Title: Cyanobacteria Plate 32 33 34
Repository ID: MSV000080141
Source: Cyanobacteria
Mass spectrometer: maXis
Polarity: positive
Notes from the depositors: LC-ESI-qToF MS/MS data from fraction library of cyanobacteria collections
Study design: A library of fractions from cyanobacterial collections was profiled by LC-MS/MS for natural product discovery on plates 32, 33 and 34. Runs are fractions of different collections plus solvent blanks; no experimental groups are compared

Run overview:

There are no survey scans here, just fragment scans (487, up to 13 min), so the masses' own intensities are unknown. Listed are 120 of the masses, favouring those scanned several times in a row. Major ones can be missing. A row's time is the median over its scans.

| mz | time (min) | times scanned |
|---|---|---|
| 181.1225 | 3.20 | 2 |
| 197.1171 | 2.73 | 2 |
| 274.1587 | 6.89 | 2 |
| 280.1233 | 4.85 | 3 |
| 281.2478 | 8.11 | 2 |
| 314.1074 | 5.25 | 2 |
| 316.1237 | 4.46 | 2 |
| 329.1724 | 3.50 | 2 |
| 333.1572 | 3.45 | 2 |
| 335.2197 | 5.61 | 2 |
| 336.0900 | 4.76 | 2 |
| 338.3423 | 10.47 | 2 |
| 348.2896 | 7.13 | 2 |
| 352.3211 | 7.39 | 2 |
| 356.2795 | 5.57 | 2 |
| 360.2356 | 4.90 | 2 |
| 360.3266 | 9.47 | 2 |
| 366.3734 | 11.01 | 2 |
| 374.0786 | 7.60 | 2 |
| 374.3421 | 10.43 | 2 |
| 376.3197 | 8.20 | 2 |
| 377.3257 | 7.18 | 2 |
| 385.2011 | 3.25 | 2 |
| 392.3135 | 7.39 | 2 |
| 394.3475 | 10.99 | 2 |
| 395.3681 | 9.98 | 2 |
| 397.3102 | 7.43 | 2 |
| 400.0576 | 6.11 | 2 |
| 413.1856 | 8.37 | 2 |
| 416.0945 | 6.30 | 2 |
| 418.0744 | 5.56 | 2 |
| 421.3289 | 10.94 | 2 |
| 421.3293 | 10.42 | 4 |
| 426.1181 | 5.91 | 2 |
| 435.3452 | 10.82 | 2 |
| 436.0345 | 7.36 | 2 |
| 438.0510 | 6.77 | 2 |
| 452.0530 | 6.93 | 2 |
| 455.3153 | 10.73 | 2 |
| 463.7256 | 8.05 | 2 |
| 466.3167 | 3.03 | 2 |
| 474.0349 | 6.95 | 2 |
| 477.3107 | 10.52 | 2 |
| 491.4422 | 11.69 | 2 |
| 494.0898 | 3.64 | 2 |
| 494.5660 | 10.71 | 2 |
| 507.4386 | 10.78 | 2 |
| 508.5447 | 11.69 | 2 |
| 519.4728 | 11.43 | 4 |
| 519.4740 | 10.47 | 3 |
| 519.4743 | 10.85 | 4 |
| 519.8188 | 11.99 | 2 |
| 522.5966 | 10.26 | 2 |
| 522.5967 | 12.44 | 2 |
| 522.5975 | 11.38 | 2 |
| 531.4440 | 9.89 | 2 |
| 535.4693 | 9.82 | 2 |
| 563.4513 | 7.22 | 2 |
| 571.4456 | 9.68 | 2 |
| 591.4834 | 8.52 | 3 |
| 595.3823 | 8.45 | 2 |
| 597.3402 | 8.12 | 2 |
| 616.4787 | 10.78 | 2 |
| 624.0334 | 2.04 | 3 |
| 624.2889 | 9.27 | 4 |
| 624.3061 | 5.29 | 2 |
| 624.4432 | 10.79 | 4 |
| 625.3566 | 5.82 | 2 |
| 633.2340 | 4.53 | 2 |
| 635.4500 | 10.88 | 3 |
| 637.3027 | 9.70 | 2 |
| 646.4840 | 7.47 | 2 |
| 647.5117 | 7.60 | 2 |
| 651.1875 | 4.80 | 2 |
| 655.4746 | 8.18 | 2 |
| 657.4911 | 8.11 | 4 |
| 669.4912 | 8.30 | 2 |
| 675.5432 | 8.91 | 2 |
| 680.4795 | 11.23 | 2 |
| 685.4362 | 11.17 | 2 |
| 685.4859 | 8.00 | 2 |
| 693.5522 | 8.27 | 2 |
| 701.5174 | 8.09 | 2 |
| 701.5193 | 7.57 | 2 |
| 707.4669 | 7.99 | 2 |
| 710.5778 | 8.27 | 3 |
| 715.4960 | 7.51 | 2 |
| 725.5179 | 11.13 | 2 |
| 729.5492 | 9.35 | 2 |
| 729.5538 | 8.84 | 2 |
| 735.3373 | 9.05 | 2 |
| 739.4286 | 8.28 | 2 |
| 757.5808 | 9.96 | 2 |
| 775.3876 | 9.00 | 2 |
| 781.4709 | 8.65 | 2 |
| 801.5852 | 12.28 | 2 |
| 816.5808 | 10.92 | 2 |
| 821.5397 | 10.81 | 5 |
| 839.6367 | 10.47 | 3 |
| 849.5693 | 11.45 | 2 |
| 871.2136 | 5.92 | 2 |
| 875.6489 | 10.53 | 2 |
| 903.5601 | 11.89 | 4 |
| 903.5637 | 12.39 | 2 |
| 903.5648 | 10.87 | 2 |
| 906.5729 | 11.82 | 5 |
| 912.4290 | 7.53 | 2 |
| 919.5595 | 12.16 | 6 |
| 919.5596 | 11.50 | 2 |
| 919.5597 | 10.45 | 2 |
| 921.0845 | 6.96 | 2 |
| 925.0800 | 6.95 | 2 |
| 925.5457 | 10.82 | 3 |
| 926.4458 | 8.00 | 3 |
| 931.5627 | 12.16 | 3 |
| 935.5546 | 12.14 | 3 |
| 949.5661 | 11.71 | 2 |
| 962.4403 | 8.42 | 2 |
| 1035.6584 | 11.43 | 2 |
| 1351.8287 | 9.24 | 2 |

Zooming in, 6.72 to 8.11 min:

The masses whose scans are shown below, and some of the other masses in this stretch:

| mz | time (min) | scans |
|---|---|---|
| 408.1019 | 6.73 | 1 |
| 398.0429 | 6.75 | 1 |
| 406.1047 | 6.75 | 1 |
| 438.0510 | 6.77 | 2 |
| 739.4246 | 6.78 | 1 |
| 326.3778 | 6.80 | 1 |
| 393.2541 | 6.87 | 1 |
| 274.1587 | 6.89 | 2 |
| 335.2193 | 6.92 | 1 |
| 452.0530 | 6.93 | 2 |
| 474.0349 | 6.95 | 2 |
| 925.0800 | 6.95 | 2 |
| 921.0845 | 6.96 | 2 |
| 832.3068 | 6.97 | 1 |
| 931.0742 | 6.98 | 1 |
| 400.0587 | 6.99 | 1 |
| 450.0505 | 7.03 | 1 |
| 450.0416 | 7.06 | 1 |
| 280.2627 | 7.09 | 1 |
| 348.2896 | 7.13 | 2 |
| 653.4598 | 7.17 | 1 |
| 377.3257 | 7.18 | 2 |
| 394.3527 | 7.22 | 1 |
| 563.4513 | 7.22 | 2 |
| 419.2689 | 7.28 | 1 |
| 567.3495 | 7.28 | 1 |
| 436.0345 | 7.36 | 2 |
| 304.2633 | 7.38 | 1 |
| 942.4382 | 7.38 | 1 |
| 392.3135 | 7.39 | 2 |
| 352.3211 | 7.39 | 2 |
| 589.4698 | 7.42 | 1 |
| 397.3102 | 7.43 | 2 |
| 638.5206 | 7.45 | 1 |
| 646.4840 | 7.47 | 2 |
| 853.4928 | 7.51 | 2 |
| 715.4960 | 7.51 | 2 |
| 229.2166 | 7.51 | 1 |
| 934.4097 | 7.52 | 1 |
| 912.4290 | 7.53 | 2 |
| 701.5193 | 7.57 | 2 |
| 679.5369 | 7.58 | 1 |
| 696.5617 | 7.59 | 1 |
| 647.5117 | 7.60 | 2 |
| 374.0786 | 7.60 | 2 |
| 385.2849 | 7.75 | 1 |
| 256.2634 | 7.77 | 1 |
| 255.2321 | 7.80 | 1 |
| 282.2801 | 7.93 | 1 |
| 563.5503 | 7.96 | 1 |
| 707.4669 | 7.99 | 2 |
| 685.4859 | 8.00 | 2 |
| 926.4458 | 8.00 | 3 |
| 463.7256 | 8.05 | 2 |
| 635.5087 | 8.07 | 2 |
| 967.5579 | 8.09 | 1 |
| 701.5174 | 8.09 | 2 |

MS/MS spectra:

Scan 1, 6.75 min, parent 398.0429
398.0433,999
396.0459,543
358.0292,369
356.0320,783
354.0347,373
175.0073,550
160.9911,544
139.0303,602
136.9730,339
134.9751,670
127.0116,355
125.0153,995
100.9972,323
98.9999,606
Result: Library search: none. Formula: undetermined. Losses from the precursor: C2H2O to 356.0320.

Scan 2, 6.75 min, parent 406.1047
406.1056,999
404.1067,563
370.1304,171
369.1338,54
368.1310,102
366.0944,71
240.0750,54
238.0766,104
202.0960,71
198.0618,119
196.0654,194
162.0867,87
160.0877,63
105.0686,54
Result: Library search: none. Formula: undetermined.

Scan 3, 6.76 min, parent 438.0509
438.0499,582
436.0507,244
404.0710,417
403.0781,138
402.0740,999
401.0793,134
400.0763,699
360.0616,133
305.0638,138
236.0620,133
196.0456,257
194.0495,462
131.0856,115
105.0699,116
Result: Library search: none. Formula: undetermined. Losses from the precursor: HCl to 402.0740. By mass alone: 131.0856 C10H11+, 105.0699 C8H9+.

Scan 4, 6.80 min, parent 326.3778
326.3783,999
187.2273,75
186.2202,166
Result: Ion formula C22H48N+; adduct and structure open. This scan alone may not settle the call.

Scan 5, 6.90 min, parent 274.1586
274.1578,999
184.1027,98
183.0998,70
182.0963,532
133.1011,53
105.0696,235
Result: C20H20N+; most likely C20H19N as [M+H]+. No structure assigned.
Assigned peaks: m/z 105.0696 C8H9+ | m/z 133.1011 C10H13+ | m/z 182.0963 C13H12N+ (C7H8 lost) | m/z 274.1578 precursor

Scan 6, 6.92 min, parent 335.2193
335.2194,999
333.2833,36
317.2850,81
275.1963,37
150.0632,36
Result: Tentative composition C18H32NaO4+. This scan alone may not settle the call.

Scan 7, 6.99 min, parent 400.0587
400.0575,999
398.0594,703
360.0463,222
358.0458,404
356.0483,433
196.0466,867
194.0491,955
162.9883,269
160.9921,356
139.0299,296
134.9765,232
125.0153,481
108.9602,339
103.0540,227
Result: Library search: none. Formula: undetermined. Losses from the precursor: C2H2O to 358.0458. By mass alone: 103.0540 C8H7+.

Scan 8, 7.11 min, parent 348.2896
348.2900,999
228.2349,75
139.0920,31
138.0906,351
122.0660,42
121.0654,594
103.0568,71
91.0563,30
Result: Ion formula C22H38NO2+; adduct and structure open.
Assigned peaks: m/z 121.0654 C8H9O+ | m/z 138.0906 C8H12NO+ | m/z 348.2900 precursor

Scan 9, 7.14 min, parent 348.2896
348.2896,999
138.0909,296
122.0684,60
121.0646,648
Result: Ion formula C22H38NO2+; adduct and structure open.
Assigned peaks: m/z 121.0646 C8H9O+ | m/z 138.0909 C8H12NO+ | m/z 348.2896 precursor

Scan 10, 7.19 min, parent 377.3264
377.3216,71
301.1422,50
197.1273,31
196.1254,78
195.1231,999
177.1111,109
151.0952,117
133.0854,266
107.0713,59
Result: [M+H]+ of C21H44O5; a weak lead is 2-[2-[2-(2-tridecoxyethoxy)ethoxy]ethoxy]ethanol, CCCCCCCCCCCCCOCCOCCOCCOCCO or something close to it.
Assigned peaks: m/z 195.1231 C8H19O5+ | m/z 377.3216 precursor

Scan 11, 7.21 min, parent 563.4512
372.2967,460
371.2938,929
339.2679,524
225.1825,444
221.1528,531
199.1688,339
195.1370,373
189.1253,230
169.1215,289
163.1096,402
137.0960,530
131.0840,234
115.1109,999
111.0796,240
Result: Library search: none. Formula: undetermined.

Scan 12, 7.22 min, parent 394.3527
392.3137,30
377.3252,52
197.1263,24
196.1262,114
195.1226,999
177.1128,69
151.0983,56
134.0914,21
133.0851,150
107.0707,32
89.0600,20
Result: Appears at about the same time as scan 10, and together they fit one molecule, C21H44O5, as [M+H]+ there and [M+NH4]+ here. So this ion is probably C21H48NO5+.
Ranked candidates for C21H44O5 [M+NH4]+: 0.43 2-[2-[2-(2-tridecoxyethoxy)ethoxy]ethoxy]ethanol, CCCCCCCCCCCCCOCCOCCOCCOCCO | 0.03 2-[2-[2-(2-tridecan-7-yloxyethoxy)ethoxy]ethoxy]ethanol, CCCCCCC(CCCCCC)OCCOCCOCCOCCO | 0.03 CCCCCCCCCCCC(C)OCCOCCOCCOCCO (in silico) | 0.51 other
Assigned peaks: m/z 195.1226 C8H19O5+ | m/z 377.3252 C21H45O5+ (NH3 lost)

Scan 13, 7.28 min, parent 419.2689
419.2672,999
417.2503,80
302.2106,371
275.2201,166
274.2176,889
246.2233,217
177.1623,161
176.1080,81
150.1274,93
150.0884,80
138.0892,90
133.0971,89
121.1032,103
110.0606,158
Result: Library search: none. Formula: undetermined. By mass alone: 150.1274 C10H16N+, 110.0606 C6H8NO+.

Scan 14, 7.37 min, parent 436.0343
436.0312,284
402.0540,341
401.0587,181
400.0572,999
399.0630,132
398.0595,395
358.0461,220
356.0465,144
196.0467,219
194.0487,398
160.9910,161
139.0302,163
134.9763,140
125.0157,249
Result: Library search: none. Formula: undetermined. Losses from the precursor: HCl to 400.0572.

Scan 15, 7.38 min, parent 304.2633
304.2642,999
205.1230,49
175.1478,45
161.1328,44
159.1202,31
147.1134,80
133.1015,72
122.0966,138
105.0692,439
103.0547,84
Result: [M+H]+ of C20H33NO; probably Phenylethylamide 303.3, CCCCCCCCCCCC(=O)NCCc1ccccc1 or a near isomer.
Assigned peaks: m/z 103.0547 C8H7+ | m/z 105.0692 C8H9+ | m/z 122.0966 C8H12N+ | m/z 133.1015 C10H13+ | m/z 161.1328 C12H17+ | m/z 175.1478 C13H19+ | m/z 304.2642 precursor

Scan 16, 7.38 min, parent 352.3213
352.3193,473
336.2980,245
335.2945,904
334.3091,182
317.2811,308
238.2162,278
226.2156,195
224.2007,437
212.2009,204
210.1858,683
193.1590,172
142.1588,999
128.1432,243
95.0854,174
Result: C22H42NO2+; most likely C22H41NO2 as [M+H]+. No structure assigned.
Assigned peaks: m/z 95.0854 C7H11+ | m/z 128.1432 C8H18N+ | m/z 142.1588 C9H20N+ | m/z 193.1590 C13H21O+ | m/z 210.1858 C13H24NO+ | m/z 212.2009 C13H26NO+ | m/z 224.2007 C14H26NO+ | m/z 226.2156 C14H28NO+ | m/z 238.2162 C15H28NO+ | m/z 334.3091 C22H40NO+ (H2O lost) | m/z 335.2945 C22H39O2+ (NH3 lost) | m/z 352.3193 precursor

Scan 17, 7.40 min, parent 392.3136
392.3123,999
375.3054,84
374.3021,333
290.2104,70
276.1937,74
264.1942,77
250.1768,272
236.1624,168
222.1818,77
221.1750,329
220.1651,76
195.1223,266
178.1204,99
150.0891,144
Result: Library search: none. Formula candidates: C19H42N3O5+ 0.49. Losses from the precursor: H2O to 374.3021.

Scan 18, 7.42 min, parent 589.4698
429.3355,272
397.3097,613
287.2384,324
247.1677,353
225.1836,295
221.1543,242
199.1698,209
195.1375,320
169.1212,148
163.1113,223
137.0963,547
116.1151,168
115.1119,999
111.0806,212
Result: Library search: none. Formula: undetermined.

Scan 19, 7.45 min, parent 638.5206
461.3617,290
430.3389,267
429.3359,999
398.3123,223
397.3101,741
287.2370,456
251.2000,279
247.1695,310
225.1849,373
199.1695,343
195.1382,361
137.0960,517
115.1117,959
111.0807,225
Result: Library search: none. Formula: undetermined. By mass alone: 111.0807 C7H11O+.

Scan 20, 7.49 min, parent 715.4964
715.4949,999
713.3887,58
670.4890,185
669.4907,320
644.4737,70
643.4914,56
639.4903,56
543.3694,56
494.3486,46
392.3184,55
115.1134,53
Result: Tentative composition C44H68NaO6+. This scan alone may not settle the call.

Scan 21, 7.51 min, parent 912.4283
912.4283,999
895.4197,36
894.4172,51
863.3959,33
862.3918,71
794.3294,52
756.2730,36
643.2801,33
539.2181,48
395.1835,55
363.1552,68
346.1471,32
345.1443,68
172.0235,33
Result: Level 3: related to the [M+H]+ ion of Hoiamide A, CCCC(C)C(O)C(C)C1OC(=O)C(C(C)O)NC(=O)C(C(C)C)OC(=O)C(C)C(O)C(C(C)CC)NC(=O)C2(C)CSC(=N2)C2(C)CSC(=N2)c2csc(n2)CC(OC)C1C, with -CH2 (-14.0157 Da). Likely C43H69N5O10S3, observed as [M+H]+. Most simply one CH2 fewer (demethylated form or lower homolog), position undetermined. Treat the relationship as a lead only.
Assigned peaks: m/z 172.0235 C6H6NO5+ | m/z 756.2730 C33H50N5O9S3+ | m/z 862.3918 C42H64N5O8S3+ | m/z 894.4172 C43H68N5O9S3+ (H2O lost) | m/z 895.4197 C43H69N5O9S3+• | m/z 912.4283 precursor

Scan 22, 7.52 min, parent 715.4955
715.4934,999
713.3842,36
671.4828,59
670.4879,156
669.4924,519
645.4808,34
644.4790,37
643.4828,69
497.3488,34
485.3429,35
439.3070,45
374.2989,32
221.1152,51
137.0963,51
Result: Tentative composition C44H68NaO6+. This scan alone may not settle the call.

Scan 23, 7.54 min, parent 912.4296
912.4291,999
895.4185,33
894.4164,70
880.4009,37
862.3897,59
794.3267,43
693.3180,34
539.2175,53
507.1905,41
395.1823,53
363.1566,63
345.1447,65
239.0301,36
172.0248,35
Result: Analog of Hoiamide A (CCCC(C)C(O)C(C)C1OC(=O)C(C(C)O)NC(=O)C(C(C)C)OC(=O)C(C)C(O)C(C(C)CC)NC(=O)C2(C)CSC(=N2)C2(C)CSC(=N2)c2csc(n2)CC(OC)C1C); mass difference -14.0157, -CH2. That gives C43H69N5O10S3 ([M+H]+). Probably one CH2 fewer (demethylated form or lower homolog); the site is not known. The link is tentative.
Assigned peaks: m/z 862.3897 C42H64N5O8S3+ | m/z 880.4009 C42H66N5O9S3+ (CH4O lost) | m/z 894.4164 C43H68N5O9S3+ (H2O lost) | m/z 912.4291 precursor

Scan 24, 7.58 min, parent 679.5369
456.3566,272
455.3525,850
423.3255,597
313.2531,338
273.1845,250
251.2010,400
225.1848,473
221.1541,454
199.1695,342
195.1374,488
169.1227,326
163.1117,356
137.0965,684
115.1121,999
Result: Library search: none. Formula: undetermined. By mass alone: 169.1227 C10H17O2+, 137.0965 C9H13O+, 115.1121 C7H15O+.

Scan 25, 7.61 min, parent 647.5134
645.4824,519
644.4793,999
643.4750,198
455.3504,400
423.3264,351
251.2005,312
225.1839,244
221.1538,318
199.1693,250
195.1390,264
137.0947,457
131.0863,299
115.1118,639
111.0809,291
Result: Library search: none. Formula: undetermined. By mass alone: 131.0863 C10H11+, 111.0809 C7H11O+.

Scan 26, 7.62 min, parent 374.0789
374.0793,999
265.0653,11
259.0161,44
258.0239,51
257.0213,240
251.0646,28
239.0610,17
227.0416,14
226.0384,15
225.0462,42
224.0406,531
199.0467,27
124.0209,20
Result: C21H16N3S2+; most likely C21H15N3S2 as [M+H]+. No structure assigned.
Assigned peaks: m/z 224.0406 C13H8N2S+• | m/z 251.0646 C15H11N2S+ | m/z 257.0213 C13H9N2S2+ | m/z 374.0793 precursor

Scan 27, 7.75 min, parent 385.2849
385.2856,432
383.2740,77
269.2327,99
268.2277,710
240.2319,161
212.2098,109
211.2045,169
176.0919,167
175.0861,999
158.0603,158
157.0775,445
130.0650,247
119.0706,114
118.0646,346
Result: C24H37N2O2+; most likely C24H36N2O2 as [M+H]+. No structure assigned.
Ranked candidates for C24H36N2O2 [M+H]+: 0.21 CCCCCCCCCCCCCC(=O)NCC(=O)c1c[nH]c2ccccc12 (in silico) | 0.79 other
Assigned peaks: m/z 118.0646 C8H8N+ | m/z 130.0650 C9H8N+ | m/z 158.0603 C10H8NO+ | m/z 175.0861 C10H11N2O+ | m/z 211.2045 C14H27O+ | m/z 240.2319 C15H30NO+ | m/z 268.2277 C16H30NO2+ | m/z 385.2856 precursor

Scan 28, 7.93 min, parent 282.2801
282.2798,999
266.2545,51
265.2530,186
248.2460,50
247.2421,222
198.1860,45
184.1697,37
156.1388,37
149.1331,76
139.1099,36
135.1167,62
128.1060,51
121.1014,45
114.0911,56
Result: A weak lead: FA 18:1 amide, C18H35NO, [M+H]+.
Assigned peaks: m/z 114.0911 C6H12NO+ | m/z 121.1014 C9H13+ | m/z 128.1060 C7H14NO+ | m/z 135.1167 C10H15+ | m/z 149.1331 C11H17+ | m/z 156.1388 C9H18NO+ | m/z 184.1697 C11H22NO+ (C7H14 lost) | m/z 198.1860 C12H24NO+ (C6H12 lost) | m/z 247.2421 C18H31+ (H2O + NH3 lost) | m/z 265.2530 C18H33O+ (NH3 lost) | m/z 282.2798 precursor

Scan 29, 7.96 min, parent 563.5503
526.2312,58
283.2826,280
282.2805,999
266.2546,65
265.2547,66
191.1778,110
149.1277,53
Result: Appears at about the same time as scan 28, and the two masses fit one molecule, C18H35NO, as [M+H]+ there and [2M+H]+ here. So this ion is probably C36H71N2O2+.
Assigned peaks: m/z 149.1277 C6H17N2O2+ | m/z 282.2805 C18H36NO+

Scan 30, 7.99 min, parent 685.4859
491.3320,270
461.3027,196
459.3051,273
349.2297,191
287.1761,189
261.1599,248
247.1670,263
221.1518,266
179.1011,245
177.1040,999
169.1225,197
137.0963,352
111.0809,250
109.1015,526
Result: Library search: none. Formula: undetermined. By mass alone: 111.0809 C7H11O+, 109.1015 C8H13+.

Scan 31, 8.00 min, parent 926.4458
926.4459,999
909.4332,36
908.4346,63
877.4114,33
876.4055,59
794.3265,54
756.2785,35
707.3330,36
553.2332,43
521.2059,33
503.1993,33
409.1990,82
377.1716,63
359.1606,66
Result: C44H71N5O10S3, [M+H]+: Hoiamide A or an isomer (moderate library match). CCCC(C)C(O)C(C)C1OC(=O)C(C(C)O)NC(=O)C(C(C)C)OC(=O)C(C)C(O)C(C(C)CC)NC(=O)C2(C)CSC(=N2)C2(C)CSC(=N2)c2csc(n2)CC(OC)C1C.
Assigned peaks: m/z 756.2785 C33H50N5O9S3+ | m/z 794.3265 C37H56N5O8S3+ | m/z 876.4055 C43H66N5O8S3+ | m/z 877.4114 C43H67N5O8S3+• | m/z 908.4346 C44H70N5O9S3+ (H2O lost) | m/z 926.4459 precursor

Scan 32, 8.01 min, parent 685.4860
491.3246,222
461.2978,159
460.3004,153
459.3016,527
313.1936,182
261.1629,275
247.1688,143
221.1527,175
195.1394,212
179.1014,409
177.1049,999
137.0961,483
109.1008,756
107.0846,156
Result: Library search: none. Formula: undetermined. By mass alone: 109.1008 C8H13+.

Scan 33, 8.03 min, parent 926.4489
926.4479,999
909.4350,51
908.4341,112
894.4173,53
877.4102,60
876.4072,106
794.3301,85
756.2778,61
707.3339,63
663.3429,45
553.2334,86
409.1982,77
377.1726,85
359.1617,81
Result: C44H71N5O10S3, seen as [M+H]+. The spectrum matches Hoiamide A, CCCC(C)C(O)C(C)C1OC(=O)C(C(C)O)NC(=O)C(C(C)C)OC(=O)C(C)C(O)C(C(C)CC)NC(=O)C2(C)CSC(=N2)C2(C)CSC(=N2)c2csc(n2)CC(OC)C1C (MSI level 2).
Assigned peaks: m/z 756.2778 C33H50N5O9S3+ | m/z 876.4072 C43H66N5O8S3+ | m/z 877.4102 C43H67N5O8S3+• | m/z 894.4173 C43H68N5O9S3+ (CH4O lost) | m/z 908.4341 C44H70N5O9S3+ (H2O lost) | m/z 926.4479 precursor

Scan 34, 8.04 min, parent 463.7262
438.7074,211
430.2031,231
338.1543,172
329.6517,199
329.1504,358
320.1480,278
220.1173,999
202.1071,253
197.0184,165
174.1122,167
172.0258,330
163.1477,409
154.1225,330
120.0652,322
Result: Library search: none. Formula: undetermined. By mass alone: 163.1477 C12H19+, 120.0652 C4H10NO3+.

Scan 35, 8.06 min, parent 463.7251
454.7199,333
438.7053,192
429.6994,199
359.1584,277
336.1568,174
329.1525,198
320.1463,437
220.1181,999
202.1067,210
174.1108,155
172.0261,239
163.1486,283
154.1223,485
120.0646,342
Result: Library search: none. Formula: undetermined. By mass alone: 163.1486 C12H19+, 120.0646 C4H10NO3+.

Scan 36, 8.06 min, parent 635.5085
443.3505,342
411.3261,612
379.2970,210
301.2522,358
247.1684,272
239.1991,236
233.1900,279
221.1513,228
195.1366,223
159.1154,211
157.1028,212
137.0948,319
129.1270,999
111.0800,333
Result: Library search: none. Formula: undetermined.

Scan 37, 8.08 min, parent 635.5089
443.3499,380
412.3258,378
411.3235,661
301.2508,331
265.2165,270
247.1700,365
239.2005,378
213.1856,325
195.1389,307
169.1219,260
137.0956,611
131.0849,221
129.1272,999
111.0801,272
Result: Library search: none. Formula: undetermined. By mass alone: 131.0849 C10H11+.

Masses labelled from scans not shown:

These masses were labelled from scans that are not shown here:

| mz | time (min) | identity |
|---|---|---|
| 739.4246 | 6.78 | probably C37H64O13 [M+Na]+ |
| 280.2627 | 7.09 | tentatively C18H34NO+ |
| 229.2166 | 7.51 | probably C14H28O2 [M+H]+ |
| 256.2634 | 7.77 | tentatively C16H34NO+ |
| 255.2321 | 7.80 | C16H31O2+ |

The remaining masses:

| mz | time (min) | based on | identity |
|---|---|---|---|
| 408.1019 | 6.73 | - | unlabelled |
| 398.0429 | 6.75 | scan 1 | unlabelled |
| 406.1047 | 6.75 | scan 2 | unlabelled |
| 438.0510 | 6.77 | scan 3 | unlabelled |
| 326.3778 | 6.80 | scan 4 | probably C22H48N+ |
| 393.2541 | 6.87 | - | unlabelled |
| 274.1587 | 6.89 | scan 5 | probably C20H19N [M+H]+ |
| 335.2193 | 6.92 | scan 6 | tentatively C18H32NaO4+ |
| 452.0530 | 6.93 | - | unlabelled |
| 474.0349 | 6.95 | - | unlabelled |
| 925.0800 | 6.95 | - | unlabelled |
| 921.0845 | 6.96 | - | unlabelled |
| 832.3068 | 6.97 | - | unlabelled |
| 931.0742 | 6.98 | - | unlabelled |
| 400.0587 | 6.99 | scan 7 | unlabelled |
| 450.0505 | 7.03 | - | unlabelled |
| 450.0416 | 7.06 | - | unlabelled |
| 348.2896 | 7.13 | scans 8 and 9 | C22H38NO2+ |
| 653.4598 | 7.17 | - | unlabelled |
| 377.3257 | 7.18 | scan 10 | tentatively 2-[2-[2-(2-tridecoxyethoxy)ethoxy]ethoxy]ethanol or an isomer, C21H44O5 [M+H]+, usually a lab contaminant |
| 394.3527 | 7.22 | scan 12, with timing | probably [M+NH4]+ of the molecule that gives 377.3257 (C21H44O5), usually a lab contaminant |
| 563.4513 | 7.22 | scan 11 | unlabelled |
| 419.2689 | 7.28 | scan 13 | unlabelled |
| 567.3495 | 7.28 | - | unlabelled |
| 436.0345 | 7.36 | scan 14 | unlabelled |
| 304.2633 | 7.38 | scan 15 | likely Phenylethylamide 303.3 or an isomer, C20H33NO [M+H]+ |
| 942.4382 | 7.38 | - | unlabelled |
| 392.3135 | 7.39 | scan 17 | unlabelled |
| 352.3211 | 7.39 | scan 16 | probably C22H41NO2 [M+H]+ |
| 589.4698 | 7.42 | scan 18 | unlabelled |
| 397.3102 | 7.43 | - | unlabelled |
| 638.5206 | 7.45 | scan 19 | unlabelled |
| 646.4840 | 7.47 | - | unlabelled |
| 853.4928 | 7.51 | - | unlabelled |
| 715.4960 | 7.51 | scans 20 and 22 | tentatively C44H68NaO6+ |
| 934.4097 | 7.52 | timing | probably [M+Na]+ of the molecule that gives 912.4290 (C43H69N5O10S3) |
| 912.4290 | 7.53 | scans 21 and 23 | probably C43H69N5O10S3 [M+H]+ |
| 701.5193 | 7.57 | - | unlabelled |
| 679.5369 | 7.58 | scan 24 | unlabelled |
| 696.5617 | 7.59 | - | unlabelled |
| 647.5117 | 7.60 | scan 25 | unlabelled |
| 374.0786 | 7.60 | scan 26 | probably C21H15N3S2 [M+H]+ |
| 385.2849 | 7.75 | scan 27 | probably C24H36N2O2 [M+H]+ |
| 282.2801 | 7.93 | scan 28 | tentatively FA 18:1 amide, C18H35NO [M+H]+, usually a lab contaminant |
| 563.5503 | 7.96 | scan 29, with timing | probably [2M+H]+ of the molecule that gives 282.2801 (tentatively FA 18:1 amide), usually a lab contaminant |
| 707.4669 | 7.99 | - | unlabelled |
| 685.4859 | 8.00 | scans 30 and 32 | unlabelled |
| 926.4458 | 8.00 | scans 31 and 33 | putatively Hoiamide A, C44H71N5O10S3 [M+H]+ |
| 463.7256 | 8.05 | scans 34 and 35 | unlabelled |
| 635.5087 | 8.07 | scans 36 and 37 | unlabelled |
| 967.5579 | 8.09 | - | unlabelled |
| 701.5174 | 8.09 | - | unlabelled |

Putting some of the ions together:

- At 7.18 min, 2 masses probably come from one molecule, tentatively 2-[2-[2-(2-tridecoxyethoxy)ethoxy]ethoxy]ethanol or an isomer (C21H44O5), usually a lab contaminant: 377.3257 [M+H]+ and 394.3527 [M+NH4]+.
- At 7.53 min, 2 masses probably come from one molecule, C43H69N5O10S3: 912.4290 [M+H]+ and 934.4097 [M+Na]+.
- At 7.93 min, 2 masses probably come from one molecule, tentatively FA 18:1 amide (C18H35NO), usually a lab contaminant: 282.2801 [M+H]+ and 563.5503 [2M+H]+.